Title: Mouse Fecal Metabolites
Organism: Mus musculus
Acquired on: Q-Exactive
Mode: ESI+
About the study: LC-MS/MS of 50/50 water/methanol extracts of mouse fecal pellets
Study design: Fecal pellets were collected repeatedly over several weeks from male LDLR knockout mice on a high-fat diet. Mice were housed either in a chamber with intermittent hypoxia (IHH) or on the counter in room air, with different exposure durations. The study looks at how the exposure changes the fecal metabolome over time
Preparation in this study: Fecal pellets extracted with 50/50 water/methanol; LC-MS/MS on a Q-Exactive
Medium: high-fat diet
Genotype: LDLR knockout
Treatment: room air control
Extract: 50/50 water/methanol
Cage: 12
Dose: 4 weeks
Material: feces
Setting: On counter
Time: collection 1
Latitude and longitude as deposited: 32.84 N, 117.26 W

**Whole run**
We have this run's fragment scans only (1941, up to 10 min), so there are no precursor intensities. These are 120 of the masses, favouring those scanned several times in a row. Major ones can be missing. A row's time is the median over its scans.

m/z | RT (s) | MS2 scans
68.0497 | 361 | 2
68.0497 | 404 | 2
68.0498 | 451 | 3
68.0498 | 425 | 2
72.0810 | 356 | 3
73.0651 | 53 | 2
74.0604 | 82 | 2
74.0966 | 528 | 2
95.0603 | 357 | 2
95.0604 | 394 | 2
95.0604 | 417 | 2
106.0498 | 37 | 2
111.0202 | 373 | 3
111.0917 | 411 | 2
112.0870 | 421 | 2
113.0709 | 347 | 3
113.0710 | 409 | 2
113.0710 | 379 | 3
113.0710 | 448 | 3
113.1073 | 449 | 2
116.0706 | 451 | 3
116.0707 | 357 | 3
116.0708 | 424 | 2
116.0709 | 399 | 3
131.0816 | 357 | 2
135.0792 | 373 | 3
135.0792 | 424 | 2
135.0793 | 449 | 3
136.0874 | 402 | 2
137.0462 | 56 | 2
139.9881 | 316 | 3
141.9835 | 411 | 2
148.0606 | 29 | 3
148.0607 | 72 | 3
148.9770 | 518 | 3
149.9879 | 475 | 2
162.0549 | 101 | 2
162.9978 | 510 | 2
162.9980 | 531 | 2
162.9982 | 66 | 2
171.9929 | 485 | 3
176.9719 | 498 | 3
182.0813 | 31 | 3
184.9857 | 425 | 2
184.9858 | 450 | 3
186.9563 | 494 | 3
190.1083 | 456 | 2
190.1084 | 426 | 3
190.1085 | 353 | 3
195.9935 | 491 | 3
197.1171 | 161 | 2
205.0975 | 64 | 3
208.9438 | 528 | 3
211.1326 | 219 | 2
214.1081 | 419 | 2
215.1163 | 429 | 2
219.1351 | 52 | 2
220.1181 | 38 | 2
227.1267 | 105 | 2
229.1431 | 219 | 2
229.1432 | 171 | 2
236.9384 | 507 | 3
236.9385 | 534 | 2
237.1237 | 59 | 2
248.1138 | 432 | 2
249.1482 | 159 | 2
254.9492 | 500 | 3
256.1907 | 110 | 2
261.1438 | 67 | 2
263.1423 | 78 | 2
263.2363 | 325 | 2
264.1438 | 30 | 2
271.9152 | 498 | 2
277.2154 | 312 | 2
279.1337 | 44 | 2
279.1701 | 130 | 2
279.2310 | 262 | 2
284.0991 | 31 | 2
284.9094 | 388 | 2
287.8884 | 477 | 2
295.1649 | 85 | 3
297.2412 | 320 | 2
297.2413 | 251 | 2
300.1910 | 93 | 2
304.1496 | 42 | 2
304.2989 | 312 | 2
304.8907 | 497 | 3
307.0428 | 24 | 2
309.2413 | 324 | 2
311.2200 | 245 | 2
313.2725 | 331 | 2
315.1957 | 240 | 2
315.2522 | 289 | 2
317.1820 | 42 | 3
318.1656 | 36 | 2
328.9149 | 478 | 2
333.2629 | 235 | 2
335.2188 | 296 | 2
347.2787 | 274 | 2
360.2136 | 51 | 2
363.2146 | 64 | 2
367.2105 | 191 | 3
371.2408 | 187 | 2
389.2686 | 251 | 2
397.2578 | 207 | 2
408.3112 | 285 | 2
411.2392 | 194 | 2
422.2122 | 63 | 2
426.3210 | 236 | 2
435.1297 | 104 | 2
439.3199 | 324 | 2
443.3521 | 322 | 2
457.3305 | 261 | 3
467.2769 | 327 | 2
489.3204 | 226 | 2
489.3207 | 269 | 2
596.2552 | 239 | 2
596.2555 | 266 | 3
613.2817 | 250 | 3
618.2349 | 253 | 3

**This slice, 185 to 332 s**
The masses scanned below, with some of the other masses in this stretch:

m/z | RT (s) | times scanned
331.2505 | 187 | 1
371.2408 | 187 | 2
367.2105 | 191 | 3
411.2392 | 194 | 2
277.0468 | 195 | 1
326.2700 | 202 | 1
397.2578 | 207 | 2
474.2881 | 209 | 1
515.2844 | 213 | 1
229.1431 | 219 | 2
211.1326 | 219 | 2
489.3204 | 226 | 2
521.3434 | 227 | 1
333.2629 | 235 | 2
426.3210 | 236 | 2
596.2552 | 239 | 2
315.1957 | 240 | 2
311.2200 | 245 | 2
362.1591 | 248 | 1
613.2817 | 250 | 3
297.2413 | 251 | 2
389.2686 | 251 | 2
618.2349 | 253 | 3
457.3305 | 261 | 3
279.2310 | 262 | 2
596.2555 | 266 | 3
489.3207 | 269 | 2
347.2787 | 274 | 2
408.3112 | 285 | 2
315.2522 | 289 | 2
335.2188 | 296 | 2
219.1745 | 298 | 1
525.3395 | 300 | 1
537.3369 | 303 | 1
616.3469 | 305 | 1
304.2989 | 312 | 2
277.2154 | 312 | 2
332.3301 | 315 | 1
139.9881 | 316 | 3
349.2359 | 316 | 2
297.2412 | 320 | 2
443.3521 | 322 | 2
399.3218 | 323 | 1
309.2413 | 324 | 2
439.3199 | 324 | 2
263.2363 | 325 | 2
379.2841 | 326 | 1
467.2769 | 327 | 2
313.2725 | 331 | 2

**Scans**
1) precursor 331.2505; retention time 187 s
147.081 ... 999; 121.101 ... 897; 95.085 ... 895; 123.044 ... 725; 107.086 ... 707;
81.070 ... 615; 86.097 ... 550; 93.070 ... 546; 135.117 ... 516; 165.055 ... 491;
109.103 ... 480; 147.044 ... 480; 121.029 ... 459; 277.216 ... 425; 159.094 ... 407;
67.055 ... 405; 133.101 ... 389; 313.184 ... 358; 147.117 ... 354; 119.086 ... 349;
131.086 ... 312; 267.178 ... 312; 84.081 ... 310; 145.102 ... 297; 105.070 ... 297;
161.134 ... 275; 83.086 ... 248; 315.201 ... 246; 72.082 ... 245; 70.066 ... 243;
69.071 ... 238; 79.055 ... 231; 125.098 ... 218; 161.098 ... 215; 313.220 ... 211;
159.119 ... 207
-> Fragments with one fitting formula: 131.086 C10H11+, 121.101 C9H13+, 119.086 C9H11+, 109.103 C8H13+, 107.086 C8H11+, 105.070 C8H9+, 95.085 C7H11+, 93.070 C7H9+, 86.097 C5H12N+, 84.081 C5H10N+, 83.086 C6H11+, 81.070 C6H9+, 79.055 C6H7+, 72.082 C4H10N+, 70.066 C4H8N+, 69.071 C5H9+, 67.055 C5H7+. No confident formula. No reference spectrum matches.

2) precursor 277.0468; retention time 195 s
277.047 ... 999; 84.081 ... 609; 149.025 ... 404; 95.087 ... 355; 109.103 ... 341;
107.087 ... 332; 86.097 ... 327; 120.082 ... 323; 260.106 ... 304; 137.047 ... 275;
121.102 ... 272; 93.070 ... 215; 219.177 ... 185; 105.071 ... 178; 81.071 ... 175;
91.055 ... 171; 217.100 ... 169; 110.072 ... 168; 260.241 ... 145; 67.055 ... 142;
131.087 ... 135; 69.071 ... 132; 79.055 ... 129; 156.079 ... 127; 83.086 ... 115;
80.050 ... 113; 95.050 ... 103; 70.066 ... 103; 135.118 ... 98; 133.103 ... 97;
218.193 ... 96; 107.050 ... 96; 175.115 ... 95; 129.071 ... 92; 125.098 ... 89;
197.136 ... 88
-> Fragments with one fitting formula: 121.102 C9H13+, 109.103 C8H13+, 107.087 C8H11+, 105.071 C8H9+, 95.087 C7H11+, 93.070 C7H9+, 91.055 C7H7+, 84.081 C5H10N+, 83.086 C6H11+, 81.071 C6H9+, 80.050 C5H6N+, 79.055 C6H7+, 70.066 C4H8N+, 69.071 C5H9+, 67.055 C5H7+. Formula candidates: C13H13N2OS2+ 0.30. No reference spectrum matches.

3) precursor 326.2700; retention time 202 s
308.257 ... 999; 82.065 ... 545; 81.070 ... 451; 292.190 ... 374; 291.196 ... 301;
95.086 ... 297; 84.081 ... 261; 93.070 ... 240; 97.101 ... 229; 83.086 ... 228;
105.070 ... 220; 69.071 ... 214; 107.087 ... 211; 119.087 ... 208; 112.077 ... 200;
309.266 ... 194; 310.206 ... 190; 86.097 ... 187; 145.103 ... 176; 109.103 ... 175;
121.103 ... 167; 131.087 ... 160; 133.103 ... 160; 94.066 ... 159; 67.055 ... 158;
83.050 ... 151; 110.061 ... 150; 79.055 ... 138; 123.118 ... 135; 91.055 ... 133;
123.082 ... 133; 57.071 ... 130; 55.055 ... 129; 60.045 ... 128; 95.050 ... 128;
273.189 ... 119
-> Tentatively the lipid SPB 19:3;O3 (C19H35NO3, [M+H]+).
Peaks:
  55.055 C4H7+
  57.071 C4H9+
  60.045 C2H6NO+
  67.055 C5H7+
  69.071 C5H9+
  79.055 C6H7+
  81.070 C6H9+
  82.065 C5H8N+
  83.050 C5H7O+
  83.086 C6H11+
  84.081 C5H10N+
  86.097 C5H12N+
  91.055 C7H7+
  93.070 C7H9+
  94.066 C6H8N+
  95.050 C6H7O+
  95.086 C7H11+
  97.101 C7H13+
  105.070 C8H9+
  107.087 C8H11+
  109.103 C8H13+
  112.077 C6H10NO+
  123.082 C8H11O+
  123.118 C9H15+
  308.257 C19H34NO2+ (H2O lost)

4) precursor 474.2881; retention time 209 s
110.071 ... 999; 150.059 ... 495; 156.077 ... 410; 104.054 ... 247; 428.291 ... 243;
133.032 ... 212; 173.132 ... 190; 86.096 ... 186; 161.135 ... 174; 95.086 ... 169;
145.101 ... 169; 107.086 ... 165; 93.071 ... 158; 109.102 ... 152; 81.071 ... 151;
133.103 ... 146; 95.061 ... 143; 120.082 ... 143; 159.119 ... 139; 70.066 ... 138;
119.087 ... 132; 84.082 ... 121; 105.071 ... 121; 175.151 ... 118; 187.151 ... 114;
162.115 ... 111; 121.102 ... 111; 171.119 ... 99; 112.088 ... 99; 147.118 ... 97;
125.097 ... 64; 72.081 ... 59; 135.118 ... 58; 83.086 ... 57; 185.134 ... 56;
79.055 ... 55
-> Fragments with one fitting formula: 173.132 C13H17+, 145.101 C11H13+, 135.118 C10H15+, 121.102 C9H13+, 120.082 C8H10N+, 109.102 C8H13+, 107.086 C8H11+, 105.071 C8H9+, 95.086 C7H11+, 95.061 C5H7N2+, 93.071 C7H9+, 86.096 C5H12N+, 84.082 C5H10N+, 83.086 C6H11+, 81.071 C6H9+, 79.055 C6H7+, 72.081 C4H10N+, 70.066 C4H8N+. No confident formula. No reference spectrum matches.

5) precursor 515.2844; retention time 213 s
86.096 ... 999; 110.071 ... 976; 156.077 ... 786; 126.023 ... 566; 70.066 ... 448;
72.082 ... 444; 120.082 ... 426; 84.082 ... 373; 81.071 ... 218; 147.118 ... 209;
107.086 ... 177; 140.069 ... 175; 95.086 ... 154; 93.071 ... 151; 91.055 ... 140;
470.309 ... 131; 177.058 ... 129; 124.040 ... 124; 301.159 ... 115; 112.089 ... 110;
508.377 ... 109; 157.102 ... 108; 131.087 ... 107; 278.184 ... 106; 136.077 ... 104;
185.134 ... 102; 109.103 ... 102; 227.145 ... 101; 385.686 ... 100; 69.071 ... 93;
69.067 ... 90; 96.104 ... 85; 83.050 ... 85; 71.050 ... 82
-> Fragments with one fitting formula: 157.102 C12H13+, 147.118 C11H15+, 124.040 C6H6NO2+, 107.086 C8H11+, 95.086 C7H11+, 93.071 C7H9+, 91.055 C7H7+, 86.096 C5H12N+, 84.082 C5H10N+, 83.050 C5H7O+, 81.071 C6H9+, 72.082 C4H10N+, 71.050 C4H7O+, 70.066 C4H8N+, 69.071 C5H9+. No confident formula. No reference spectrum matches.

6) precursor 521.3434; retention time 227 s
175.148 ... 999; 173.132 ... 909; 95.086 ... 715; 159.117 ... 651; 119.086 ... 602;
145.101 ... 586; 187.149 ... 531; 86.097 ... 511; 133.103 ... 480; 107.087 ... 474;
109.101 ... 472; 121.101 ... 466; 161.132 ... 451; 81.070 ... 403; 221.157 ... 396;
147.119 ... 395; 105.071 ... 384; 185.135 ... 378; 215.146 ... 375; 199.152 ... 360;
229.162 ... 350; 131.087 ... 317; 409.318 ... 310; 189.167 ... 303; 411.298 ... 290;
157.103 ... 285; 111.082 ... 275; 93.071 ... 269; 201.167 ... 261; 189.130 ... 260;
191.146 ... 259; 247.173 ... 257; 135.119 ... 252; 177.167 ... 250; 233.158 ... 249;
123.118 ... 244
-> Fragments with one fitting formula: 173.132 C13H17+, 161.132 C12H17+, 159.117 C12H15+, 145.101 C11H13+, 123.118 C9H15+, 121.101 C9H13+, 119.086 C9H11+, 111.082 C7H11O+, 109.101 C8H13+, 107.087 C8H11+, 105.071 C8H9+, 95.086 C7H11+, 93.071 C7H9+, 86.097 C5H12N+, 81.070 C6H9+. No confident formula. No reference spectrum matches.

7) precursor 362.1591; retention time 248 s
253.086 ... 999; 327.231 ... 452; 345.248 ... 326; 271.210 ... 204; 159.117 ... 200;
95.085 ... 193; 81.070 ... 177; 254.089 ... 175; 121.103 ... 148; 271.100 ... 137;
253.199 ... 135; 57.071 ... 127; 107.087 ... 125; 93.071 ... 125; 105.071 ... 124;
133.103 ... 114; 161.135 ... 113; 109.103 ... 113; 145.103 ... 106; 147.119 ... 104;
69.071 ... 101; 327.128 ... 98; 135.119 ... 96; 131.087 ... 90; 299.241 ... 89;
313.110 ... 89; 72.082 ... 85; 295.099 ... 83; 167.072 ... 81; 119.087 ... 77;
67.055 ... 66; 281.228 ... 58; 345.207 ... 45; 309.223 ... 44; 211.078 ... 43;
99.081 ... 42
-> C19H24NO6+; most likely C19H20O6 as [M+NH4]+. No structure assigned. This scan alone may not settle the call.
Peaks:
  57.071 C4H9+
  67.055 C5H7+
  69.071 C5H9+
  81.070 C6H9+
  93.071 C7H9+
  95.085 C7H11+
  99.081 C6H11O+
  105.071 C8H9+
  107.087 C8H11+
  119.087 C9H11+
  159.117 C12H15+
  253.086 C16H13O3+

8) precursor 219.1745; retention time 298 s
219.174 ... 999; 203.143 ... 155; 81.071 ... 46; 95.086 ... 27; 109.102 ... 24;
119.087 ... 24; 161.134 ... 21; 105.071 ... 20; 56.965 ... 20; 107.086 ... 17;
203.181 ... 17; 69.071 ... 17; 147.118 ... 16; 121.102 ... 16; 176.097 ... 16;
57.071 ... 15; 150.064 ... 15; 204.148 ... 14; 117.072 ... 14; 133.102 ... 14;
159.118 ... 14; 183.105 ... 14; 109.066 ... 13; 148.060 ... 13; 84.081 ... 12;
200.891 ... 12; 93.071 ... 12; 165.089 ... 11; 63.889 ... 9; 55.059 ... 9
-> C15H23O+; most likely C15H22O as [M+H]+. No structure assigned.
Peaks:
  57.071 C4H9+
  69.071 C5H9+
  81.071 C6H9+
  93.071 C7H9+
  95.086 C7H11+
  105.071 C8H9+
  107.086 C8H11+
  109.066 C7H9O+
  109.102 C8H13+
  119.087 C9H11+
  121.102 C9H13+ (C6H10O lost)
  133.102 C10H13+ (C5H10O lost)
  159.118 C12H15+ (C3H8O lost)
  203.143 C14H19O+ (CH4 lost)
  219.174 precursor

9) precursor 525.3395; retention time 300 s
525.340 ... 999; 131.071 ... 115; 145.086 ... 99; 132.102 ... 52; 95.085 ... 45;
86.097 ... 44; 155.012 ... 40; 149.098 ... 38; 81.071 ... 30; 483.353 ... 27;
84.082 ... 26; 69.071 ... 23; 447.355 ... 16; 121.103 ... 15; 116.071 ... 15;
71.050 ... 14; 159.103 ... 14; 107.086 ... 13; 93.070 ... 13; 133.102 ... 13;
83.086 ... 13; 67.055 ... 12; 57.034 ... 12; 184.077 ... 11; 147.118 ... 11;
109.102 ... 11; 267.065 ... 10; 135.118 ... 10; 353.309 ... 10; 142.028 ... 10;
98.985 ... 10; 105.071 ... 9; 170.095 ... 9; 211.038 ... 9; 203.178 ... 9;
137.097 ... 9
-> Fragments with one fitting formula: 137.097 C9H13O+, 135.118 C10H15+, 133.102 C10H13+, 121.103 C9H13+, 116.071 C5H10NO2+, 109.102 C8H13+, 107.086 C8H11+, 105.071 C8H9+, 95.085 C7H11+, 93.070 C7H9+, 86.097 C5H12N+, 84.082 C5H10N+, 83.086 C6H11+, 81.071 C6H9+, 69.071 C5H9+, 67.055 C5H7+, 57.034 C3H5O+. Formula candidates: C24H49N2O10+ 0.08. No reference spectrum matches.

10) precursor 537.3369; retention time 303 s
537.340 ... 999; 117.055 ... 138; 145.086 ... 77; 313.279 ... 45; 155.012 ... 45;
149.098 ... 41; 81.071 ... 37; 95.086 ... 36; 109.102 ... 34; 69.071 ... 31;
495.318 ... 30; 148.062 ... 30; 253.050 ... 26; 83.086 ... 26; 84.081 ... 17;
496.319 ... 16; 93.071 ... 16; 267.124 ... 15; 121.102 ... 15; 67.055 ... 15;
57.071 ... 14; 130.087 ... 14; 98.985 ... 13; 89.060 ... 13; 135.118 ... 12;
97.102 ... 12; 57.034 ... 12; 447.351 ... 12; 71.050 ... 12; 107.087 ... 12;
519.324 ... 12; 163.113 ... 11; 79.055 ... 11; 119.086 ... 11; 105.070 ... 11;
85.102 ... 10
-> Fragments with one fitting formula: 135.118 C10H15+, 130.087 C6H12NO2+, 121.102 C9H13+, 119.086 C9H11+, 117.055 C5H9O3+, 109.102 C8H13+, 107.087 C8H11+, 105.070 C8H9+, 97.102 C7H13+, 95.086 C7H11+, 93.071 C7H9+, 89.060 C4H9O2+, 85.102 C6H13+, 84.081 C5H10N+, 83.086 C6H11+, 81.071 C6H9+, 79.055 C6H7+, 69.071 C5H9+, 67.055 C5H7+, 57.071 C4H9+, 57.034 C3H5O+. Formula candidates: C25H49N2O10+ 0.37; C29H49N2O5S+ 0.13. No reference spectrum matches.

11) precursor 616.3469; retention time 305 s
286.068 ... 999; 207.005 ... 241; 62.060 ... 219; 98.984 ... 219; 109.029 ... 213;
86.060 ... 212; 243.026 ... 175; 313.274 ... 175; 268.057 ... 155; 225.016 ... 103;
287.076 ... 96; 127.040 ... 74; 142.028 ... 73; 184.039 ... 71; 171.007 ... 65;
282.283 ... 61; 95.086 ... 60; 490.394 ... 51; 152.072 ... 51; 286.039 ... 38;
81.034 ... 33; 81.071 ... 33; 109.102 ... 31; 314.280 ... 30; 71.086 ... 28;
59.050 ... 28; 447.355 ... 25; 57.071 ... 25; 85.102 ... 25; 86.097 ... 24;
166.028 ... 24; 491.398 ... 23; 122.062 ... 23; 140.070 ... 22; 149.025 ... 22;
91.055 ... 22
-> C27H55NO12P+; most likely C27H54NO12P as [M+H]+. No structure assigned.
Chance of each structure for C27H54NO12P [M+H]+:
  CCCCCCCCCCCCCCCC(=O)OCC(O)COC1OC(COP(=O)(O)OCCN)C(O)C(O)C1O (in silico) 0.17
  something else 0.83
Peaks:
  62.060 C2H8NO+
  86.060 C4H8NO+
  95.086 C7H11+
  98.984 H4O4P+
  109.029 C6H5O2+
  152.072 C8H10NO2+
  184.039 C11H6NO2+
  207.005 C6H8O6P+
  225.016 C6H10O7P+
  243.026 C6H12O8P+
  268.057 C8H15NO7P+
  286.068 C8H17NO8P+
  287.076 C12H15O8+
  313.274 C19H37O3+

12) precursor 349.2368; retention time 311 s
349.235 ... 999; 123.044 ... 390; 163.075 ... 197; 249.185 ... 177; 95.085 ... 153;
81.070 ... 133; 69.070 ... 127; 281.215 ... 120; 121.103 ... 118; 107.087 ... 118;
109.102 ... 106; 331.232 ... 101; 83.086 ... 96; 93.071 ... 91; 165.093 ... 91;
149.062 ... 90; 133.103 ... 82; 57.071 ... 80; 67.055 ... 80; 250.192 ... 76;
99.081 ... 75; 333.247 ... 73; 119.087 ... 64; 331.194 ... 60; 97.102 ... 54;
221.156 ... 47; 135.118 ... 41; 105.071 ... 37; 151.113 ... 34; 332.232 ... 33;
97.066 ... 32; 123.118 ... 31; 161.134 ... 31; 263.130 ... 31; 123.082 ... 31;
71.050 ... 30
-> Best ion formula, uncertain: C21H33O4+. This spectrum alone may not be enough to confirm it.
Peaks:
  57.071 C4H9+
  67.055 C5H7+
  69.070 C5H9+
  71.050 C4H7O+
  81.070 C6H9+
  83.086 C6H11+
  93.071 C7H9+
  95.085 C7H11+
  97.066 C6H9O+
  97.102 C7H13+
  99.081 C6H11O+
  105.071 C8H9+
  107.087 C8H11+
  109.102 C8H13+
  119.087 C9H11+
  123.044 C7H7O2+
  123.082 C8H11O+
  123.118 C9H15+
  135.118 C10H15+
  161.134 C12H17+
  163.075 C10H11O2+
  249.185 C16H25O2+
  263.130 C15H19O4+ (C6H14 lost)
  349.235 precursor

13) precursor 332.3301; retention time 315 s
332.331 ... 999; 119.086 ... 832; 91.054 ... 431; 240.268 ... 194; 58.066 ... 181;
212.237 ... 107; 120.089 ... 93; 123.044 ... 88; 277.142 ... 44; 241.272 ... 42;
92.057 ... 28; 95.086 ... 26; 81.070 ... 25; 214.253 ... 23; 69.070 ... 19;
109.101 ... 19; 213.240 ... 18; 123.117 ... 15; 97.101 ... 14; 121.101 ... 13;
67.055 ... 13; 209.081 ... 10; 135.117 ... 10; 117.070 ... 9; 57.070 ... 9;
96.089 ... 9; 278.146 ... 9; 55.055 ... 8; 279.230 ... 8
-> Best ion formula, uncertain: C23H42N+.
Chance of each structure for C23H42N [M]+:
  dodecyl-[(4-ethylphenyl)methyl]-dimethylazanium, CCCCCCCCCCCC[N+](C)(C)Cc1ccc(CC)cc1 0.27
  Benzyl-dimethyl-tetradecylammonium, CCCCCCCCCCCCCC[N+](C)(C)Cc1ccccc1 0.08
  dodecyl-dimethyl-(1-phenylpropan-2-yl)azanium, CCCCCCCCCCCC[N+](C)(C)C(C)Cc1ccccc1 0.06
  something else 0.59
Peaks:
  58.066 C3H8N+
  91.054 C7H7+
  119.086 C9H11+
  212.237 C14H30N+
  240.268 C16H34N+ (C7H8 lost)
  332.331 precursor

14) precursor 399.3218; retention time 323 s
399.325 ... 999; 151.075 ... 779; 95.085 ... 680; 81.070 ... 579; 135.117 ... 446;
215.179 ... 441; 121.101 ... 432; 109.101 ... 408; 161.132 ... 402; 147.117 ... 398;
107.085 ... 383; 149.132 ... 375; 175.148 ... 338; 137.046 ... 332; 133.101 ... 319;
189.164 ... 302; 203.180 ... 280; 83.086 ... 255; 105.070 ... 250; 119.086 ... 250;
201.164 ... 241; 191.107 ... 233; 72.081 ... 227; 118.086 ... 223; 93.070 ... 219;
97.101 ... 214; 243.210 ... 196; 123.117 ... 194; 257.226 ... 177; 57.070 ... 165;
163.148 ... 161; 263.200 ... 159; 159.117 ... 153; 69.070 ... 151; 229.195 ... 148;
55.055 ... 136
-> Best ion formula, uncertain: C27H43O2+. This scan alone may not settle the call.
Peaks:
  55.055 C4H7+
  57.070 C4H9+
  69.070 C5H9+
  81.070 C6H9+
  83.086 C6H11+
  93.070 C7H9+
  95.085 C7H11+
  97.101 C7H13+
  105.070 C8H9+
  107.085 C8H11+
  109.101 C8H13+
  119.086 C9H11+
  121.101 C9H13+
  123.117 C9H15+
  133.101 C10H13+
  135.117 C10H15+
  147.117 C11H15+
  149.132 C11H17+
  151.075 C9H11O2+
  159.117 C12H15+
  161.132 C12H17+
  163.148 C12H19+
  175.148 C13H19+
  189.164 C14H21+
  191.107 C12H15O2+
  201.164 C15H21+
  203.180 C15H23+
  215.179 C16H23+
  229.195 C17H25+
  243.210 C18H27+
  257.226 C19H29+
  263.200 C17H27O2+
  399.325 precursor

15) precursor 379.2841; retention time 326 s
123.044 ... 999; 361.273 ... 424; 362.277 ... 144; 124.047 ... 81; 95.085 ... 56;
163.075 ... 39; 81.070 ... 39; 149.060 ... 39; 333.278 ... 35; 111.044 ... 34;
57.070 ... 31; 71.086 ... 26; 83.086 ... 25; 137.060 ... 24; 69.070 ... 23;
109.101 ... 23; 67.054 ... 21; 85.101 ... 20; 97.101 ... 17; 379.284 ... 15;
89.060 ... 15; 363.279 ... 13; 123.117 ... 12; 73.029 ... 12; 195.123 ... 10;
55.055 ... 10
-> Composition C23H39O4+; not identified further.
Peaks:
  95.085 C7H11+
  123.044 C7H7O2+
  361.273 C23H37O3+ (H2O lost)
  379.284 precursor

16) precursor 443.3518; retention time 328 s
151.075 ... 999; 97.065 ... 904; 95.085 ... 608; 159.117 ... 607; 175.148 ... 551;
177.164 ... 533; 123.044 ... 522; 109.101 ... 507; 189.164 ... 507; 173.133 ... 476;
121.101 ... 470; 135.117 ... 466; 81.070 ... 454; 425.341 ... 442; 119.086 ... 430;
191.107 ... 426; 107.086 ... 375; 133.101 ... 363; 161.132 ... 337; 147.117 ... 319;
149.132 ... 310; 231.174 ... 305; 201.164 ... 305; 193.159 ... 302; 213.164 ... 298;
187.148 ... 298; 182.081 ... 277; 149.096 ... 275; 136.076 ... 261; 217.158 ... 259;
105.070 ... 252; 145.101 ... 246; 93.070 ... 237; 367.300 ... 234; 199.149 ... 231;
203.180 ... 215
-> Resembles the [M+H]+ spectrum of 22-Hydoxy-2-hopen-1-one (CC(C)(O)C1CCC2(C)C1CCC1(C)C2CCC2C3(C)C(=O)C=CC(C)(C)C3CCC21C, m/z 441.3727); the precursor differs by +O -CH2. 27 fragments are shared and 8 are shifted. That gives C29H46O3 ([M+H]+). Treat the relationship as a lead only.
Peaks:
  81.070 C6H9+
  93.070 C7H9+
  95.085 C7H11+
  97.065 C6H9O+
  105.070 C8H9+
  107.086 C8H11+
  109.101 C8H13+
  119.086 C9H11+
  121.101 C9H13+
  133.101 C10H13+
  135.117 C10H15+
  145.101 C11H13+
  147.117 C11H15+
  149.096 C10H13O+
  149.132 C11H17+
  151.075 C9H11O2+
  159.117 C12H15+
  161.132 C12H17+
  173.133 C13H17+
  175.148 C13H19+
  177.164 C13H21+
  187.148 C14H19+
  189.164 C14H21+
  193.159 C13H21O+
  199.149 C15H19+
  201.164 C15H21+
  203.180 C15H23+
  213.164 C16H21+
  217.158 C15H21O+
  367.300 C26H39O+ (C3H8O2 lost)
  425.341 C29H45O2+ (H2O lost)

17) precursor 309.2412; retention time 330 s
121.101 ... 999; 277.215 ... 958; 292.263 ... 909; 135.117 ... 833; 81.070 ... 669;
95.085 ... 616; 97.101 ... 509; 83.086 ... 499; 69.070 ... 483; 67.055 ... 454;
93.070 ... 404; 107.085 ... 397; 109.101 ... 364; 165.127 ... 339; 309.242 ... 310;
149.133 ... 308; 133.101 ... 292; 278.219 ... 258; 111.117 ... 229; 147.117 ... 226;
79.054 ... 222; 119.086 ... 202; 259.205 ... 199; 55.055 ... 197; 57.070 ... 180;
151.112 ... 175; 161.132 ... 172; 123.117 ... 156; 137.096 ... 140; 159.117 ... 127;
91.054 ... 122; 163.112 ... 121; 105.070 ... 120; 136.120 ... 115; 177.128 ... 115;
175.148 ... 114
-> Composition C19H33O3+; not identified further. Class: Fatty Acyls.
Peaks:
  55.055 C4H7+
  57.070 C4H9+
  67.055 C5H7+
  69.070 C5H9+
  79.054 C6H7+
  81.070 C6H9+
  83.086 C6H11+
  91.054 C7H7+
  93.070 C7H9+
  95.085 C7H11+
  97.101 C7H13+
  105.070 C8H9+
  107.085 C8H11+
  109.101 C8H13+
  111.117 C8H15+
  119.086 C9H11+
  121.101 C9H13+
  123.117 C9H15+
  133.101 C10H13+
  135.117 C10H15+
  137.096 C9H13O+
  147.117 C11H15+
  149.133 C11H17+
  151.112 C10H15O+
  159.117 C12H15+
  161.132 C12H17+
  163.112 C11H15O+
  165.127 C11H17O+
  175.148 C13H19+
  177.128 C12H17O+
  259.205 C18H27O+
  277.215 C18H29O2+ (CH4O lost)
  309.242 precursor

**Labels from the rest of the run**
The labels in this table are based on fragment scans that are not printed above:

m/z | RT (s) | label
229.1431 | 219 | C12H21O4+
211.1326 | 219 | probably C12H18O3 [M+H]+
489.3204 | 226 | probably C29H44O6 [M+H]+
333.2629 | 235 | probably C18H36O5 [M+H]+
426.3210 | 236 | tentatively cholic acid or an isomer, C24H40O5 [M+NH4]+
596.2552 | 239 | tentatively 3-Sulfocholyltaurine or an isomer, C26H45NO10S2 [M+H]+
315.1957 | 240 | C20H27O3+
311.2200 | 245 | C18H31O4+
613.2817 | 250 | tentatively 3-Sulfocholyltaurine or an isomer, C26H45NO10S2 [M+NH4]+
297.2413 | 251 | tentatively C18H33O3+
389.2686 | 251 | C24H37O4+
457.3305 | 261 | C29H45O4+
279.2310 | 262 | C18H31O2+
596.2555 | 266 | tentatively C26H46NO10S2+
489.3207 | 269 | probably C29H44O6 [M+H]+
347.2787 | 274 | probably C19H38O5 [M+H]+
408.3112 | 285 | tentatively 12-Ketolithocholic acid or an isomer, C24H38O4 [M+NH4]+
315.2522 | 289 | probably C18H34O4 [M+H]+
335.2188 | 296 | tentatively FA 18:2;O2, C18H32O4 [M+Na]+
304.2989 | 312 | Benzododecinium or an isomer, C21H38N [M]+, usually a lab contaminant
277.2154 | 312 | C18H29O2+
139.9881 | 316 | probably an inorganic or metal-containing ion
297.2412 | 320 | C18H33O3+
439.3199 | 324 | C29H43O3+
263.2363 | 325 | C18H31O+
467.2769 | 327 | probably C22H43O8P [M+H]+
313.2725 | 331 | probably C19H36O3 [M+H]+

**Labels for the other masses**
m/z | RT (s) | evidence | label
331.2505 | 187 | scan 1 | unknown
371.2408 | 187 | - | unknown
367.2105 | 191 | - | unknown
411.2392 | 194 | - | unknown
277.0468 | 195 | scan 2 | unknown
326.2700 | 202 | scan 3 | tentatively SPB 19:3;O3, C19H35NO3 [M+H]+
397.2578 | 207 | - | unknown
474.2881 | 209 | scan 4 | unknown
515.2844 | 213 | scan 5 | unknown
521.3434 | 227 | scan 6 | unknown
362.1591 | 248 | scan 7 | probably C19H20O6 [M+NH4]+
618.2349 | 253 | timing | probably [M+Na]+ of the molecule that gives 613.2817 (tentatively 3-Sulfocholyltaurine or an isomer)
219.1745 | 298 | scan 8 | probably C15H22O [M+H]+
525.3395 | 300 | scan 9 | unknown
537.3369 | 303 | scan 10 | unknown
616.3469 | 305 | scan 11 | probably C27H54NO12P [M+H]+
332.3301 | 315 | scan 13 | tentatively C23H42N+
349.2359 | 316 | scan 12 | tentatively C21H33O4+
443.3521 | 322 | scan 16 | probably C29H46O3 [M+H]+
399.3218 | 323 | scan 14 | tentatively C27H43O2+
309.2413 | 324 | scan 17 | C19H33O3+
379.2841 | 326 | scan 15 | C23H39O4+

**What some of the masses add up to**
- At 250 s, 2 masses probably come from one molecule, tentatively 3-Sulfocholyltaurine or an isomer (C26H45NO10S2): 613.2817 [M+NH4]+ and 618.2349 [M+Na]+.